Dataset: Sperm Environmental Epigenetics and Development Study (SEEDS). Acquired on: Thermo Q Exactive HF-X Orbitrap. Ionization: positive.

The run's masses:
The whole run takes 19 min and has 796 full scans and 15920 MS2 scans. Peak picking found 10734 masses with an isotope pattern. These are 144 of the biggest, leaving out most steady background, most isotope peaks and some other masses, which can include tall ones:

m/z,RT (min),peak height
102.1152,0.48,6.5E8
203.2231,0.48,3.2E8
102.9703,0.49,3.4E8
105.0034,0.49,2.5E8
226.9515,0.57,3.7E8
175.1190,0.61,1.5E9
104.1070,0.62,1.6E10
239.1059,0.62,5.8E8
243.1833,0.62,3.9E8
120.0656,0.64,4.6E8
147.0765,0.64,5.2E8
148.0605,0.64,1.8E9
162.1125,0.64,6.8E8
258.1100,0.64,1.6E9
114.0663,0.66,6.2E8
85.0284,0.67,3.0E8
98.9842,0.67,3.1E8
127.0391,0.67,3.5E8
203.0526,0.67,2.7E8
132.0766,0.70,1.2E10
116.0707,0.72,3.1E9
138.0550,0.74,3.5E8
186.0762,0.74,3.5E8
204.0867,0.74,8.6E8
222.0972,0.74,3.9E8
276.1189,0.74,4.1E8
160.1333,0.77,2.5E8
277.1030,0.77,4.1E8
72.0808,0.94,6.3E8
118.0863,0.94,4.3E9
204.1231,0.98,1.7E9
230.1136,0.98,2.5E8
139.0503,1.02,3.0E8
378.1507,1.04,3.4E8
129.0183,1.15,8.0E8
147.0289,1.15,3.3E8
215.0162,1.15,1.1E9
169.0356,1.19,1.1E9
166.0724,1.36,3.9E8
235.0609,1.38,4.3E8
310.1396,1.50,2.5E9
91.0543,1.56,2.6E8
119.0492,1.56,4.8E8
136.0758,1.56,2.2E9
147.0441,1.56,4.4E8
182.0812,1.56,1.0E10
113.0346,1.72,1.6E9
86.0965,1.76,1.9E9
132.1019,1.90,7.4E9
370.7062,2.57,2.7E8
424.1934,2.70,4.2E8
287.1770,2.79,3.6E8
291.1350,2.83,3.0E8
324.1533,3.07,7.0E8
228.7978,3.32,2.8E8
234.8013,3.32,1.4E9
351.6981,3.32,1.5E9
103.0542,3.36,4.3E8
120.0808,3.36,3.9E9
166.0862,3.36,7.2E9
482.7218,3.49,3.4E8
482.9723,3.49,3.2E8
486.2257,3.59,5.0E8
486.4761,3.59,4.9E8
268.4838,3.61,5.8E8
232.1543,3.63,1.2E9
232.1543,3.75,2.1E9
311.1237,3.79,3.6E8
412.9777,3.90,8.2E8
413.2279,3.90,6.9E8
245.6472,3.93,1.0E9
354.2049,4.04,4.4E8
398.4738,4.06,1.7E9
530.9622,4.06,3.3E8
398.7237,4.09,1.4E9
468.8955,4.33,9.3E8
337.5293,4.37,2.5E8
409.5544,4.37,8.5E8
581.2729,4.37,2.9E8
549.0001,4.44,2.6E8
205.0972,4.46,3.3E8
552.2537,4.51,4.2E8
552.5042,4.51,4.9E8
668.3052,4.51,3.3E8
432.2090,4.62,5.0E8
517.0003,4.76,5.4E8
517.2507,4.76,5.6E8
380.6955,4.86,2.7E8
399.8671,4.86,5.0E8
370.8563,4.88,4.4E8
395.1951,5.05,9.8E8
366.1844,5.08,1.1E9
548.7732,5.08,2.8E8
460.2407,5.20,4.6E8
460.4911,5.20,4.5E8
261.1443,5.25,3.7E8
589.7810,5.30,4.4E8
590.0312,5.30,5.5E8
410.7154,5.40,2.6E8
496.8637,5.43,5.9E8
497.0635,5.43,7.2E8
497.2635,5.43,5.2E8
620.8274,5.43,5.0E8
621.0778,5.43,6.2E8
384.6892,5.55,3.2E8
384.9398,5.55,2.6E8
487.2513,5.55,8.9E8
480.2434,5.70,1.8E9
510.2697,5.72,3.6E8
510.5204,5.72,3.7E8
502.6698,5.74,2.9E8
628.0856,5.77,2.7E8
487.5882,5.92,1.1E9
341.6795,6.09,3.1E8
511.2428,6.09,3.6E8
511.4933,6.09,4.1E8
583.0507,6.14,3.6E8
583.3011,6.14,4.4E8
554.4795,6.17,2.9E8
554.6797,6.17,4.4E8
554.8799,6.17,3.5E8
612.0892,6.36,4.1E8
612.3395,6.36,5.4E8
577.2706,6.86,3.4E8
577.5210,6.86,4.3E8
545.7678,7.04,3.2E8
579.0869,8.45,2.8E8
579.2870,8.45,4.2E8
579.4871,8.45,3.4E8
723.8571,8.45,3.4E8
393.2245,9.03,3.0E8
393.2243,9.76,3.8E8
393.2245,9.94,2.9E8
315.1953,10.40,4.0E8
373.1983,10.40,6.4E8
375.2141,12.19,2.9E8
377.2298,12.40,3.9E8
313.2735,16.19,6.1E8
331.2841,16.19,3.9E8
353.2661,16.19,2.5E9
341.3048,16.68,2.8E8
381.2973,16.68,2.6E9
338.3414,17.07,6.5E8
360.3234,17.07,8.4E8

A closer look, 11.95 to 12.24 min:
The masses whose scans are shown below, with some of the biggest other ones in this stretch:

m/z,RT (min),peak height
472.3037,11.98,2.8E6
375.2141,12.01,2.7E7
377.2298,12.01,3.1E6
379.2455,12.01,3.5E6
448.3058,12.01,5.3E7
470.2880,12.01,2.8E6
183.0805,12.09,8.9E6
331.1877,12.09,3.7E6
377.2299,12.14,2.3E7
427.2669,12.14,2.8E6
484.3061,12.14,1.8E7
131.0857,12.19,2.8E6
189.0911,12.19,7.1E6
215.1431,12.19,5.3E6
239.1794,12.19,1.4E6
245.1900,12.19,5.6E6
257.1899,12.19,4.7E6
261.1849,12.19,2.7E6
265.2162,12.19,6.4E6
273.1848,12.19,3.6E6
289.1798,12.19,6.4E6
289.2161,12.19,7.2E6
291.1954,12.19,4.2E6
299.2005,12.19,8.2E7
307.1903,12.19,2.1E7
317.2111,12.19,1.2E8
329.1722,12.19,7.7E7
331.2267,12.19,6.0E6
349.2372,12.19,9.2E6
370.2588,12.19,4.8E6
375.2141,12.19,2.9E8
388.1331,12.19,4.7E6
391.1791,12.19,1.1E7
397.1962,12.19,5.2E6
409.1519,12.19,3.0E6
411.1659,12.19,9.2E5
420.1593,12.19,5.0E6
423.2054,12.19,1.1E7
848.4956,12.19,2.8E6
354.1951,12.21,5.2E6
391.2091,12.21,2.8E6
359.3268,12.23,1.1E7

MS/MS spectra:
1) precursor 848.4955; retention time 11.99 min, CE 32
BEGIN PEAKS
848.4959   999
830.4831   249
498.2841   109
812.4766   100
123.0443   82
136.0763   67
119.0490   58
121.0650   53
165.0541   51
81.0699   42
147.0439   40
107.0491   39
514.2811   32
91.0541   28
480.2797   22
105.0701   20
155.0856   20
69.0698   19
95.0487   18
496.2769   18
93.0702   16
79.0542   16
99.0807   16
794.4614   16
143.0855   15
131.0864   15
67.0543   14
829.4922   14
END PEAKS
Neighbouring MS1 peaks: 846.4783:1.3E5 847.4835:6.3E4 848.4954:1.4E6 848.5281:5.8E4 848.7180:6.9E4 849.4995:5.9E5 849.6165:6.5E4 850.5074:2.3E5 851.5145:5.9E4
Losses from the precursor: 2 H2O to 812.4766. By mass alone: 155.0856 C12H11+, 143.0855 C11H11+, 136.0763 C8H10NO+, 123.0443 C7H7O2+, 121.0650 C8H9O+, 107.0491 C7H7O+, 105.0701 C8H9+, 99.0807 C6H11O+, 93.0702 C7H9+, 91.0541 C7H7+, 81.0699 C6H9+, 79.0542 C6H7+, 69.0698 C5H9+, 67.0543 C5H7+. Formula: undetermined. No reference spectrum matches.

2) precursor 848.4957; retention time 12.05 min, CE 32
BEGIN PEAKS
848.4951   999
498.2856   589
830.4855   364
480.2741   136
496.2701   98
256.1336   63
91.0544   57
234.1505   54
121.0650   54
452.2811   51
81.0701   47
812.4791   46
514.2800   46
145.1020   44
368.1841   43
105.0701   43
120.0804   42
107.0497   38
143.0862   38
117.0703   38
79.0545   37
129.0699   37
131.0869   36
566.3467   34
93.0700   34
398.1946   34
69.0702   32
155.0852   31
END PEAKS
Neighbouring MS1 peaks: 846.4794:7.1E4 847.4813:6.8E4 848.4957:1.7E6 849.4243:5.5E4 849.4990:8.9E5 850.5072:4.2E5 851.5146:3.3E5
Losses from the precursor: H2O to 830.4855. By mass alone: 155.0852 C12H11+, 143.0862 C11H11+, 129.0699 C10H9+, 121.0650 C8H9O+, 120.0804 C8H10N+, 117.0703 C9H9+, 107.0497 C7H7O+, 105.0701 C8H9+, 93.0700 C7H9+, 91.0544 C7H7+, 81.0701 C6H9+, 79.0545 C6H7+, 69.0702 C5H9+. Formula: undetermined. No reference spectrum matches.

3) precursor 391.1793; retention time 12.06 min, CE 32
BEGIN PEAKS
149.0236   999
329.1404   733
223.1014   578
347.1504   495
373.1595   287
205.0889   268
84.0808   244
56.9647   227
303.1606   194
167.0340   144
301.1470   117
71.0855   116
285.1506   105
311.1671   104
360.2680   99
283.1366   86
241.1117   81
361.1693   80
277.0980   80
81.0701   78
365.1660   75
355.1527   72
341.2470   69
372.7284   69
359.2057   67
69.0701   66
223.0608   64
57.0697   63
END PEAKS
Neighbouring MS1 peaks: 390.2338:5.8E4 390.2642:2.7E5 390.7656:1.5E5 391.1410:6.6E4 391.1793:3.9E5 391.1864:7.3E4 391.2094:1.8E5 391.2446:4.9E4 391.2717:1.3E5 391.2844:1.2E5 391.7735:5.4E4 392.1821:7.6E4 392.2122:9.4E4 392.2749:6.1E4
By mass alone: 84.0808 C5H10N+, 81.0701 C6H9+, 71.0855 C5H11+, 69.0701 C5H9+, 57.0697 C4H9+. Formula: undetermined. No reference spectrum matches. The spectrum may be mixed.

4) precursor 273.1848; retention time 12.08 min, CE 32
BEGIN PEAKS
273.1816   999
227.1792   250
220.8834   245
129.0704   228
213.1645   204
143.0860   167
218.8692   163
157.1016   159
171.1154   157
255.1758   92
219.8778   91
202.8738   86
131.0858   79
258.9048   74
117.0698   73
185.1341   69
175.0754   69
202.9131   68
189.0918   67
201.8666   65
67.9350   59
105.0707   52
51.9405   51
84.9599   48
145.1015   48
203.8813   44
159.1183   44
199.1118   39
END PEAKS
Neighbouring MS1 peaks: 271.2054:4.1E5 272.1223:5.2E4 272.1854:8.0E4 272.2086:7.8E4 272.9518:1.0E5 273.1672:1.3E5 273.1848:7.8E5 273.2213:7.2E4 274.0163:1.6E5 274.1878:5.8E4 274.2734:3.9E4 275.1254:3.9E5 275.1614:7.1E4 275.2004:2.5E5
Losses from the precursor: CH2O2 to 227.1792, C2H4O2 to 213.1645. By mass alone: 157.1016 C12H13+, 145.1015 C11H13+, 143.0860 C11H11+, 131.0858 C10H11+, 129.0704 C10H9+, 117.0698 C9H9+. Formula: undetermined. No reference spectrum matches.

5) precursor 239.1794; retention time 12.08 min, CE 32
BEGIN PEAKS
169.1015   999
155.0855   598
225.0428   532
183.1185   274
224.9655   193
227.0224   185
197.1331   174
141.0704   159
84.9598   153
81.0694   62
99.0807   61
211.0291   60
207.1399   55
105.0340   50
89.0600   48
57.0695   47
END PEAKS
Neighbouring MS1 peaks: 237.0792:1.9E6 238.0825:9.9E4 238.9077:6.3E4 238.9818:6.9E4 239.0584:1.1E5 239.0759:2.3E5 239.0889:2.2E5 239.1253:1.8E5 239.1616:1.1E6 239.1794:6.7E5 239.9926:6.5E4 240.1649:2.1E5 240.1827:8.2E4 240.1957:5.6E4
The ion is C18H23+. (p = 0.99).
Annotated peaks:
  57.0695 C4H9+
  81.0694 C6H9+
  141.0704 C11H9+
  155.0855 C12H11+
  169.1015 C13H13+
  197.1331 C15H17+

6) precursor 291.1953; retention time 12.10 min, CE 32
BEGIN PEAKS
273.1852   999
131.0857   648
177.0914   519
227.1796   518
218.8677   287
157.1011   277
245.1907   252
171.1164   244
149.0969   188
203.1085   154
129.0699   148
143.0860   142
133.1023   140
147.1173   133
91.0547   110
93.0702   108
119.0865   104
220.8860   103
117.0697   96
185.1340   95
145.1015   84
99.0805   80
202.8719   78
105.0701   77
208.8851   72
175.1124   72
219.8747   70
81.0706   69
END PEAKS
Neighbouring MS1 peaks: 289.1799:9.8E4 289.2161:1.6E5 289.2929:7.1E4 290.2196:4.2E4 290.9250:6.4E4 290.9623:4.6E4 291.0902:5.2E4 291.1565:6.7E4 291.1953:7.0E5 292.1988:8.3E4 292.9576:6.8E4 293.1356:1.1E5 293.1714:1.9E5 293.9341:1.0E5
The ion is C18H27O3+. (p = 1.00).
Annotated peaks:
  81.0706 C6H9+
  91.0547 C7H7+
  93.0702 C7H9+
  99.0805 C6H11O+
  105.0701 C8H9+
  117.0697 C9H9+
  119.0865 C9H11+
  129.0699 C10H9+
  131.0857 C10H11+
  133.1023 C10H13+
  143.0860 C11H11+
  145.1015 C11H13+
  147.1173 C11H15+
  149.0969 C10H13O+
  157.1011 C12H13+
  171.1164 C13H15+
  175.1124 C12H15O+
  177.0914 C11H13O2+
  227.1796 C17H23+
  245.1907 C17H25O+
  273.1852 C18H25O2+

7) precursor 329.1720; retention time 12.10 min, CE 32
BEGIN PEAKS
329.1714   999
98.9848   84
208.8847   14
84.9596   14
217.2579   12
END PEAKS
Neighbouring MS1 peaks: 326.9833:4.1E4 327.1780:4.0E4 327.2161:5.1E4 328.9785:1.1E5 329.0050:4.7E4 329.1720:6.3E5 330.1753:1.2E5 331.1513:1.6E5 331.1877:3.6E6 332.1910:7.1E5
Ion formula probably C18H26NaO4+. This scan alone may not settle the call. (p = 0.79)

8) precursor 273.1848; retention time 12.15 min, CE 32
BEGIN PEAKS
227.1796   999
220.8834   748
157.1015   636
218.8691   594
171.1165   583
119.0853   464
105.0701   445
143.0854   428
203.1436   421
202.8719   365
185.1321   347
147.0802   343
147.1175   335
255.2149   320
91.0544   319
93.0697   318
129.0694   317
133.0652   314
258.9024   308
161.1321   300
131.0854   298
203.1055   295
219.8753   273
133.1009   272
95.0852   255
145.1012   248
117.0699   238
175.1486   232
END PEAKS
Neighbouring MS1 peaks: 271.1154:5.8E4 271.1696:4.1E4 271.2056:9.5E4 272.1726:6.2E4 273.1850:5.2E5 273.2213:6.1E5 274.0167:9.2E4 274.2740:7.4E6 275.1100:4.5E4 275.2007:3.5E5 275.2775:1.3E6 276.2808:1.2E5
The ion is C18H25O2+. This scan alone may not settle the call. (p = 0.98) The spectrum may be mixed.
Annotated peaks:
  91.0544 C7H7+
  93.0697 C7H9+
  95.0852 C7H11+
  105.0701 C8H9+
  117.0699 C9H9+
  119.0853 C9H11+
  129.0694 C10H9+
  131.0854 C10H11+
  133.0652 C9H9O+
  133.1009 C10H13+
  143.0854 C11H11+
  145.1012 C11H13+
  147.0802 C10H11O+
  147.1175 C11H15+
  157.1015 C12H13+
  161.1321 C12H17+
  171.1165 C13H15+
  175.1486 C13H19+
  185.1321 C14H17+
  203.1436 C14H19O+
  227.1796 C17H23+

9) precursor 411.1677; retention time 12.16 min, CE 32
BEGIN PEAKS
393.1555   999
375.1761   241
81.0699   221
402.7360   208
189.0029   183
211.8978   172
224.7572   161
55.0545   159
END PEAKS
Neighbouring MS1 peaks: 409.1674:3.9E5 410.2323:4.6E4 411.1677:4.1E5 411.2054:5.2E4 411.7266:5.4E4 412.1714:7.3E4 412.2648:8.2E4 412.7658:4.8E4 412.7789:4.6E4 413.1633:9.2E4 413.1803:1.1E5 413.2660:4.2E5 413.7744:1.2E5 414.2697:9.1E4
By mass alone: 81.0699 C6H9+, 55.0545 C4H7+. Formula: undetermined. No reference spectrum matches.

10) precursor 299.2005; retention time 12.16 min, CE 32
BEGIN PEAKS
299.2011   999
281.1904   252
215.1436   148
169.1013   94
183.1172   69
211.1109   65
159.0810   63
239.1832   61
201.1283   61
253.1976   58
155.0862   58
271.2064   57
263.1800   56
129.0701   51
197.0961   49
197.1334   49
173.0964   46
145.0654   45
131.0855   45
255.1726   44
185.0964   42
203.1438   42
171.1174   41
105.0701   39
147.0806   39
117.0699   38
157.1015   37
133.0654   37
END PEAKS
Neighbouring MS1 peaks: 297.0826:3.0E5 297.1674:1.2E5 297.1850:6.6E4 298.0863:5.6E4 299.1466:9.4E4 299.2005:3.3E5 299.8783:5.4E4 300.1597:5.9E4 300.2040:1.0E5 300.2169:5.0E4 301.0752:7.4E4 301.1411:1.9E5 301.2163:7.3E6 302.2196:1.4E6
The ion is C20H27O2+. May be an in-source fragment. (p = 1.00).
Annotated peaks:
  105.0701 C8H9+
  117.0699 C9H9+
  129.0701 C10H9+
  131.0855 C10H11+
  133.0654 C9H9O+
  145.0654 C10H9O+
  147.0806 C10H11O+
  155.0862 C12H11+
  157.1015 C12H13+
  159.0810 C11H11O+
  169.1013 C13H13+
  171.1174 C13H15+
  173.0964 C12H13O+
  183.1172 C14H15+
  185.0964 C13H13O+
  197.0961 C14H13O+
  197.1334 C15H17+
  201.1283 C14H17O+
  203.1438 C14H19O+
  215.1436 C15H19O+
  263.1800 C20H23+
  271.2064 C19H27O+
  281.1904 C20H25O+
  299.2011 C20H27O2+ (precursor)

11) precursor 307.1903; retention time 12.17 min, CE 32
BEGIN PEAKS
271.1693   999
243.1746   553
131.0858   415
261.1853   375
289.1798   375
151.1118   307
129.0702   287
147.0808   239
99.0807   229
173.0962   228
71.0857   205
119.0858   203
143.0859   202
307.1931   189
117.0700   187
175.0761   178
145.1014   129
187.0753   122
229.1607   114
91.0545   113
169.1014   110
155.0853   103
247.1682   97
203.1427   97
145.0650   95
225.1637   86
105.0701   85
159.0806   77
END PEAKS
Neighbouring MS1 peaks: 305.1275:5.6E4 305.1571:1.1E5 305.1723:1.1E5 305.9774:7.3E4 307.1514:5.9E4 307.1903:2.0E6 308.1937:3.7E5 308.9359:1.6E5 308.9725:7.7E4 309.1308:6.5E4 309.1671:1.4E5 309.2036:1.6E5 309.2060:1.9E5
The ion is C18H27O4+. (p = 1.00).
Annotated peaks:
  71.0857 C5H11+
  91.0545 C7H7+
  99.0807 C6H11O+
  105.0701 C8H9+
  117.0700 C9H9+
  119.0858 C9H11+
  129.0702 C10H9+
  131.0858 C10H11+
  143.0859 C11H11+
  145.0650 C10H9O+
  145.1014 C11H13+
  147.0808 C10H11O+
  151.1118 C10H15O+
  155.0853 C12H11+
  159.0806 C11H11O+
  173.0962 C12H13O+
  175.0761 C11H11O2+
  203.1427 C14H19O+
  225.1637 C17H21+
  243.1746 C17H23O+
  261.1853 C17H25O2+
  271.1693 C18H23O2+
  289.1798 C18H25O3+
  307.1931 C18H27O4+ (precursor)

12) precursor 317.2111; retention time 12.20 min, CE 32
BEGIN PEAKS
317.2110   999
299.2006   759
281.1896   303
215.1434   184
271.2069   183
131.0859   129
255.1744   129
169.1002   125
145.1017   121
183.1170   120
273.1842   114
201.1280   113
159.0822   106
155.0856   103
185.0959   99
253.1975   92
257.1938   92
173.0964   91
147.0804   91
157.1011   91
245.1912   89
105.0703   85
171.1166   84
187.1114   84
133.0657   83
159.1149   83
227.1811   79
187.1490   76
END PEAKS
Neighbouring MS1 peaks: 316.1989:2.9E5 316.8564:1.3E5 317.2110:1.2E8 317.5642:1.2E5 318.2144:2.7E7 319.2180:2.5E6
The ion is C20H29O3+. May be an in-source fragment. (p = 1.00).
Annotated peaks:
  105.0703 C8H9+
  131.0859 C10H11+
  133.0657 C9H9O+
  145.1017 C11H13+
  147.0804 C10H11O+
  155.0856 C12H11+
  157.1011 C12H13+
  171.1166 C13H15+
  173.0964 C12H13O+
  183.1170 C14H15+
  185.0959 C13H13O+
  187.1114 C13H15O+
  187.1490 C14H19+
  201.1280 C14H17O+
  215.1434 C15H19O+
  245.1912 C17H25O+
  255.1744 C18H23O+
  271.2069 C19H27O+
  273.1842 C18H25O2+
  281.1896 C20H25O+
  299.2006 C20H27O2+
  317.2110 C20H29O3+ (precursor)

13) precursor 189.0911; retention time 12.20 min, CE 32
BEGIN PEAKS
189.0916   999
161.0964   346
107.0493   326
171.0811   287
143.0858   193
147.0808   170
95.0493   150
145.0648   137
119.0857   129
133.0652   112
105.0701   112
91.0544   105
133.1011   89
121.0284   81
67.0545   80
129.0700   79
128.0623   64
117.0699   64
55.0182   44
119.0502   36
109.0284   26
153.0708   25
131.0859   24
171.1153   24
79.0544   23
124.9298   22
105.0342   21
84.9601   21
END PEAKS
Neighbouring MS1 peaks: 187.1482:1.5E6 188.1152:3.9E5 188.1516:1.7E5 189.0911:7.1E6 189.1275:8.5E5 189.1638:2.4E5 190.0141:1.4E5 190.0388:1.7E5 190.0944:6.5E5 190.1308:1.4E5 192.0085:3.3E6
The ion is C12H13O2+. (p = 1.00).
Annotated peaks:
  55.0182 C3H3O+
  67.0545 C5H7+
  79.0544 C6H7+
  91.0544 C7H7+
  95.0493 C6H7O+
  105.0342 C7H5O+
  105.0701 C8H9+
  107.0493 C7H7O+
  109.0284 C6H5O2+
  117.0699 C9H9+
  119.0502 C8H7O+
  119.0857 C9H11+
  121.0284 C7H5O2+
  128.0623 C10H8+•
  129.0700 C10H9+
  131.0859 C10H11+
  133.0652 C9H9O+
  133.1011 C10H13+
  143.0858 C11H11+
  145.0648 C10H9O+
  147.0808 C10H11O+
  153.0708 C12H9+
  161.0964 C11H13O+
  171.0811 C12H11O+
  189.0916 C12H13O2+ (precursor)

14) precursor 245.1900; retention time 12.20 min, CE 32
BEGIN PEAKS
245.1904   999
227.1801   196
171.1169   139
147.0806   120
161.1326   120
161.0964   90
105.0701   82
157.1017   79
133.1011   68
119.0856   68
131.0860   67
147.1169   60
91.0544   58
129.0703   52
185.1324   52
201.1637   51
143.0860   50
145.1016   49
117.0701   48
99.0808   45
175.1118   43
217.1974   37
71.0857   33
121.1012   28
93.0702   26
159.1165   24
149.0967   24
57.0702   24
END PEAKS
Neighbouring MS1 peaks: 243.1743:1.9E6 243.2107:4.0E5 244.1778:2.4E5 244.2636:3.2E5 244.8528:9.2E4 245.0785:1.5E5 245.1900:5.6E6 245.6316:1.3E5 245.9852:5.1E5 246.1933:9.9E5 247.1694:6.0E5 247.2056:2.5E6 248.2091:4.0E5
The ion is C17H25O+. (p = 1.00).
Annotated peaks:
  57.0702 C4H9+
  71.0857 C5H11+
  91.0544 C7H7+
  93.0702 C7H9+
  99.0808 C6H11O+
  105.0701 C8H9+
  117.0701 C9H9+
  119.0856 C9H11+
  121.1012 C9H13+
  129.0703 C10H9+
  131.0860 C10H11+
  133.1011 C10H13+
  143.0860 C11H11+
  145.1016 C11H13+
  147.0806 C10H11O+
  147.1169 C11H15+
  149.0967 C10H13O+
  157.1017 C12H13+
  159.1165 C12H15+
  161.0964 C11H13O+
  161.1326 C12H17+
  171.1169 C13H15+
  175.1118 C12H15O+
  185.1324 C14H17+
  201.1637 C15H21+
  227.1801 C17H23+
  245.1904 C17H25O+ (precursor)

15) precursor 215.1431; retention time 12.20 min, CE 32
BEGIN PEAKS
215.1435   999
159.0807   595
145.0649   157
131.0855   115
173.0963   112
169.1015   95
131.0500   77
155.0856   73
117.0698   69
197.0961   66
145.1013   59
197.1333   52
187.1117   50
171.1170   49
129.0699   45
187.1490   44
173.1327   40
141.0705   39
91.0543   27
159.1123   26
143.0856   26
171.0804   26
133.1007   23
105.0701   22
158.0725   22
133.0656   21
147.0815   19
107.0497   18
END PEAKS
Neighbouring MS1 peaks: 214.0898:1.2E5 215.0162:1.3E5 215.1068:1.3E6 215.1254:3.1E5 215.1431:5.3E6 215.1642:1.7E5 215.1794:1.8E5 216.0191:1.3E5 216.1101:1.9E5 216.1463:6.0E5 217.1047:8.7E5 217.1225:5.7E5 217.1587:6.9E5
The ion is C15H19O+. May be an in-source fragment. (p = 1.00).
Annotated peaks:
  91.0543 C7H7+
  117.0698 C9H9+
  129.0699 C10H9+
  131.0500 C9H7O+
  131.0855 C10H11+
  141.0705 C11H9+
  143.0856 C11H11+
  145.0649 C10H9O+
  145.1013 C11H13+
  155.0856 C12H11+
  159.0807 C11H11O+
  169.1015 C13H13+
  171.0804 C12H11O+
  171.1170 C13H15+
  173.0963 C12H13O+
  173.1327 C13H17+
  187.1117 C13H15O+
  187.1490 C14H19+
  197.1333 C15H17+
  215.1435 C15H19O+ (precursor)

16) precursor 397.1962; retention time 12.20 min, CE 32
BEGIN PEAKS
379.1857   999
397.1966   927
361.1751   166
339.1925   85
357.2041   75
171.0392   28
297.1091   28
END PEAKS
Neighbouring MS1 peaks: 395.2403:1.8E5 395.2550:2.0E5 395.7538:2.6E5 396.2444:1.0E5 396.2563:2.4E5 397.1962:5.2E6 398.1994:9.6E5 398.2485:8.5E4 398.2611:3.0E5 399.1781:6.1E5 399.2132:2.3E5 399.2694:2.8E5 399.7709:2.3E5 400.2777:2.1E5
Losses from the precursor: H2O to 379.1857, 2 H2O to 361.1751. Formula: undetermined. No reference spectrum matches.

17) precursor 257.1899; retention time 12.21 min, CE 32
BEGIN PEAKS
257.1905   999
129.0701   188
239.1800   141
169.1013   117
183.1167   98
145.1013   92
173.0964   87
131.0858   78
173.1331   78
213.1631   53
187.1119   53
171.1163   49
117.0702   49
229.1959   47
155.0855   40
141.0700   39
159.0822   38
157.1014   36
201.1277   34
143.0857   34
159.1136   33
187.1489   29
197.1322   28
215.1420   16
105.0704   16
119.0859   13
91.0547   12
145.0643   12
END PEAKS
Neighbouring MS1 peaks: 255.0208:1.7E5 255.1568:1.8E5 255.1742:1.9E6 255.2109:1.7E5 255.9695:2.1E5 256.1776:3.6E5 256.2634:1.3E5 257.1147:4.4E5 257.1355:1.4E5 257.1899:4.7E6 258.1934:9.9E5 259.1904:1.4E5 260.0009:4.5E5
The ion is C18H25O+. (p = 1.00).
Annotated peaks:
  91.0547 C7H7+
  105.0704 C8H9+
  117.0702 C9H9+
  119.0859 C9H11+
  129.0701 C10H9+
  131.0858 C10H11+
  141.0700 C11H9+
  143.0857 C11H11+
  145.0643 C10H9O+
  145.1013 C11H13+
  155.0855 C12H11+
  157.1014 C12H13+
  169.1013 C13H13+
  171.1163 C13H15+
  173.0964 C12H13O+
  173.1331 C13H17+
  183.1167 C14H15+
  187.1119 C13H15O+
  187.1489 C14H19+
  197.1322 C15H17+
  201.1277 C14H17O+
  213.1631 C16H21+
  229.1959 C17H25+
  239.1800 C18H23+
  257.1905 C18H25O+ (precursor)

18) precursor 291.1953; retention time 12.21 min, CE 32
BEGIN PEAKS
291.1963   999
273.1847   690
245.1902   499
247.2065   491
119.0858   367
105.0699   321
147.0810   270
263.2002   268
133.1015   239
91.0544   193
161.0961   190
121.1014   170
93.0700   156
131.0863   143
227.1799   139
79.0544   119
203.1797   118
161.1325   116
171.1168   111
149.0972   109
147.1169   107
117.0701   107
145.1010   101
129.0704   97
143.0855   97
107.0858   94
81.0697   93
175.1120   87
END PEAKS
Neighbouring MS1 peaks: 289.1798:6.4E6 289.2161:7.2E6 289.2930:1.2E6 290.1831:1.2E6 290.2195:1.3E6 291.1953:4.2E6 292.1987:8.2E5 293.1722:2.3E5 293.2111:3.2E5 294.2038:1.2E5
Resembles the [M+H-H2O]+ spectrum of Prostaglandin A1 (CCCCCC(O)C=CC1C=CC(=O)C1CCCCCCC(=O)O, m/z 319.2268); the precursor differs by -C2H4. That gives C18H27O3+. Treat the relationship as a lead only.
Annotated peaks:
  79.0544 C6H7+
  81.0697 C6H9+
  91.0544 C7H7+
  93.0700 C7H9+
  105.0699 C8H9+
  107.0858 C8H11+
  117.0701 C9H9+
  119.0858 C9H11+
  129.0704 C10H9+
  131.0863 C10H11+
  133.1015 C10H13+
  143.0855 C11H11+
  145.1010 C11H13+
  147.0810 C10H11O+
  147.1169 C11H15+
  161.0961 C11H13O+
  161.1325 C12H17+
  171.1168 C13H15+
  175.1120 C12H15O+
  227.1799 C17H23+
  245.1902 C17H25O+
  273.1847 C18H25O2+
  291.1963 C18H27O3+ (precursor)

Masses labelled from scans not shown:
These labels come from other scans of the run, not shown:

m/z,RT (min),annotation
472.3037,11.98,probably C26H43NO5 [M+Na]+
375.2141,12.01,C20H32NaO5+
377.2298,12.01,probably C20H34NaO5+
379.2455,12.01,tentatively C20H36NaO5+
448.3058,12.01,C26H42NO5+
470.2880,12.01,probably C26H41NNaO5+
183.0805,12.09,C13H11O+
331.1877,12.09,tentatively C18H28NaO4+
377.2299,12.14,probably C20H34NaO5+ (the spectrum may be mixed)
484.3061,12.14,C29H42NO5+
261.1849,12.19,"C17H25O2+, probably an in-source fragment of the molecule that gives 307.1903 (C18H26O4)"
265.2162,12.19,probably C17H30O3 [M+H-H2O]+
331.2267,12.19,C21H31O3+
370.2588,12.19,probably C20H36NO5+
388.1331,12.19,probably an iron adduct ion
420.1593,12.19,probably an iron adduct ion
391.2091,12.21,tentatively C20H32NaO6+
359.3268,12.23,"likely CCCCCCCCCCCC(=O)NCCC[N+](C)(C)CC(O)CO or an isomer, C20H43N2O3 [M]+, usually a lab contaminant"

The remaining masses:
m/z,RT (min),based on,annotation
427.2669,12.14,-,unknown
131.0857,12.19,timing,probably an in-source fragment of the molecule that gives 307.1903 (C18H26O4)
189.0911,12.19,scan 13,C12H13O2+
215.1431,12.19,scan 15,C15H19O+
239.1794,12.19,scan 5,C18H23+
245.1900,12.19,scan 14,C17H25O+
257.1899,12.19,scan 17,C18H25O+
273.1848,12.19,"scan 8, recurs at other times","probably C18H25O2+ (the spectrum may be mixed) (perhaps background, or a peak's tail)"
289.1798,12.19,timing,probably [M+H-H2O]+ of the molecule that gives 307.1903 (C18H26O4)
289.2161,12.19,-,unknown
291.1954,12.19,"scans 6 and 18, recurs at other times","C18H27O3+ (perhaps background, or a peak's tail)"
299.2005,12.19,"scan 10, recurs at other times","C20H27O2+ (perhaps background, or a peak's tail)"
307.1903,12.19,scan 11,"C18H27O4+, which with 329.1722, 289.1798, 131.0857 and 261.1849 fits [M+H]+ of C18H26O4"
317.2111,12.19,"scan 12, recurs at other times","C20H29O3+ (perhaps background, or a peak's tail)"
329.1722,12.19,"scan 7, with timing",probably [M+Na]+ of the molecule that gives 307.1903 (C18H26O4)
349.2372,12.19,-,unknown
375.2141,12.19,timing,probably [M+Na]+ of the molecule that gives 370.2588 (C20H32O5)
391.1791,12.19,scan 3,unknown
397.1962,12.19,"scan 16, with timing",probably [M+2Na-H]+ of the molecule that gives 370.2588 (C20H32O5)
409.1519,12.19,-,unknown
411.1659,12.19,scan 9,unknown
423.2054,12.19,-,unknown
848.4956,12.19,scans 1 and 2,unknown
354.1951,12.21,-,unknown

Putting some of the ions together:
- At 12.19 min, 5 masses probably come from one molecule, C18H26O4: 307.1903 [M+H]+, 329.1722 [M+Na]+, 289.1798 [M+H-H2O]+, 131.0857 fragment and 261.1849 fragment.
- At 12.19 min, 3 masses probably come from one molecule, C20H32O5: 370.2588 [M+NH4]+, 375.2141 [M+Na]+ and 397.1962 [M+2Na-H]+.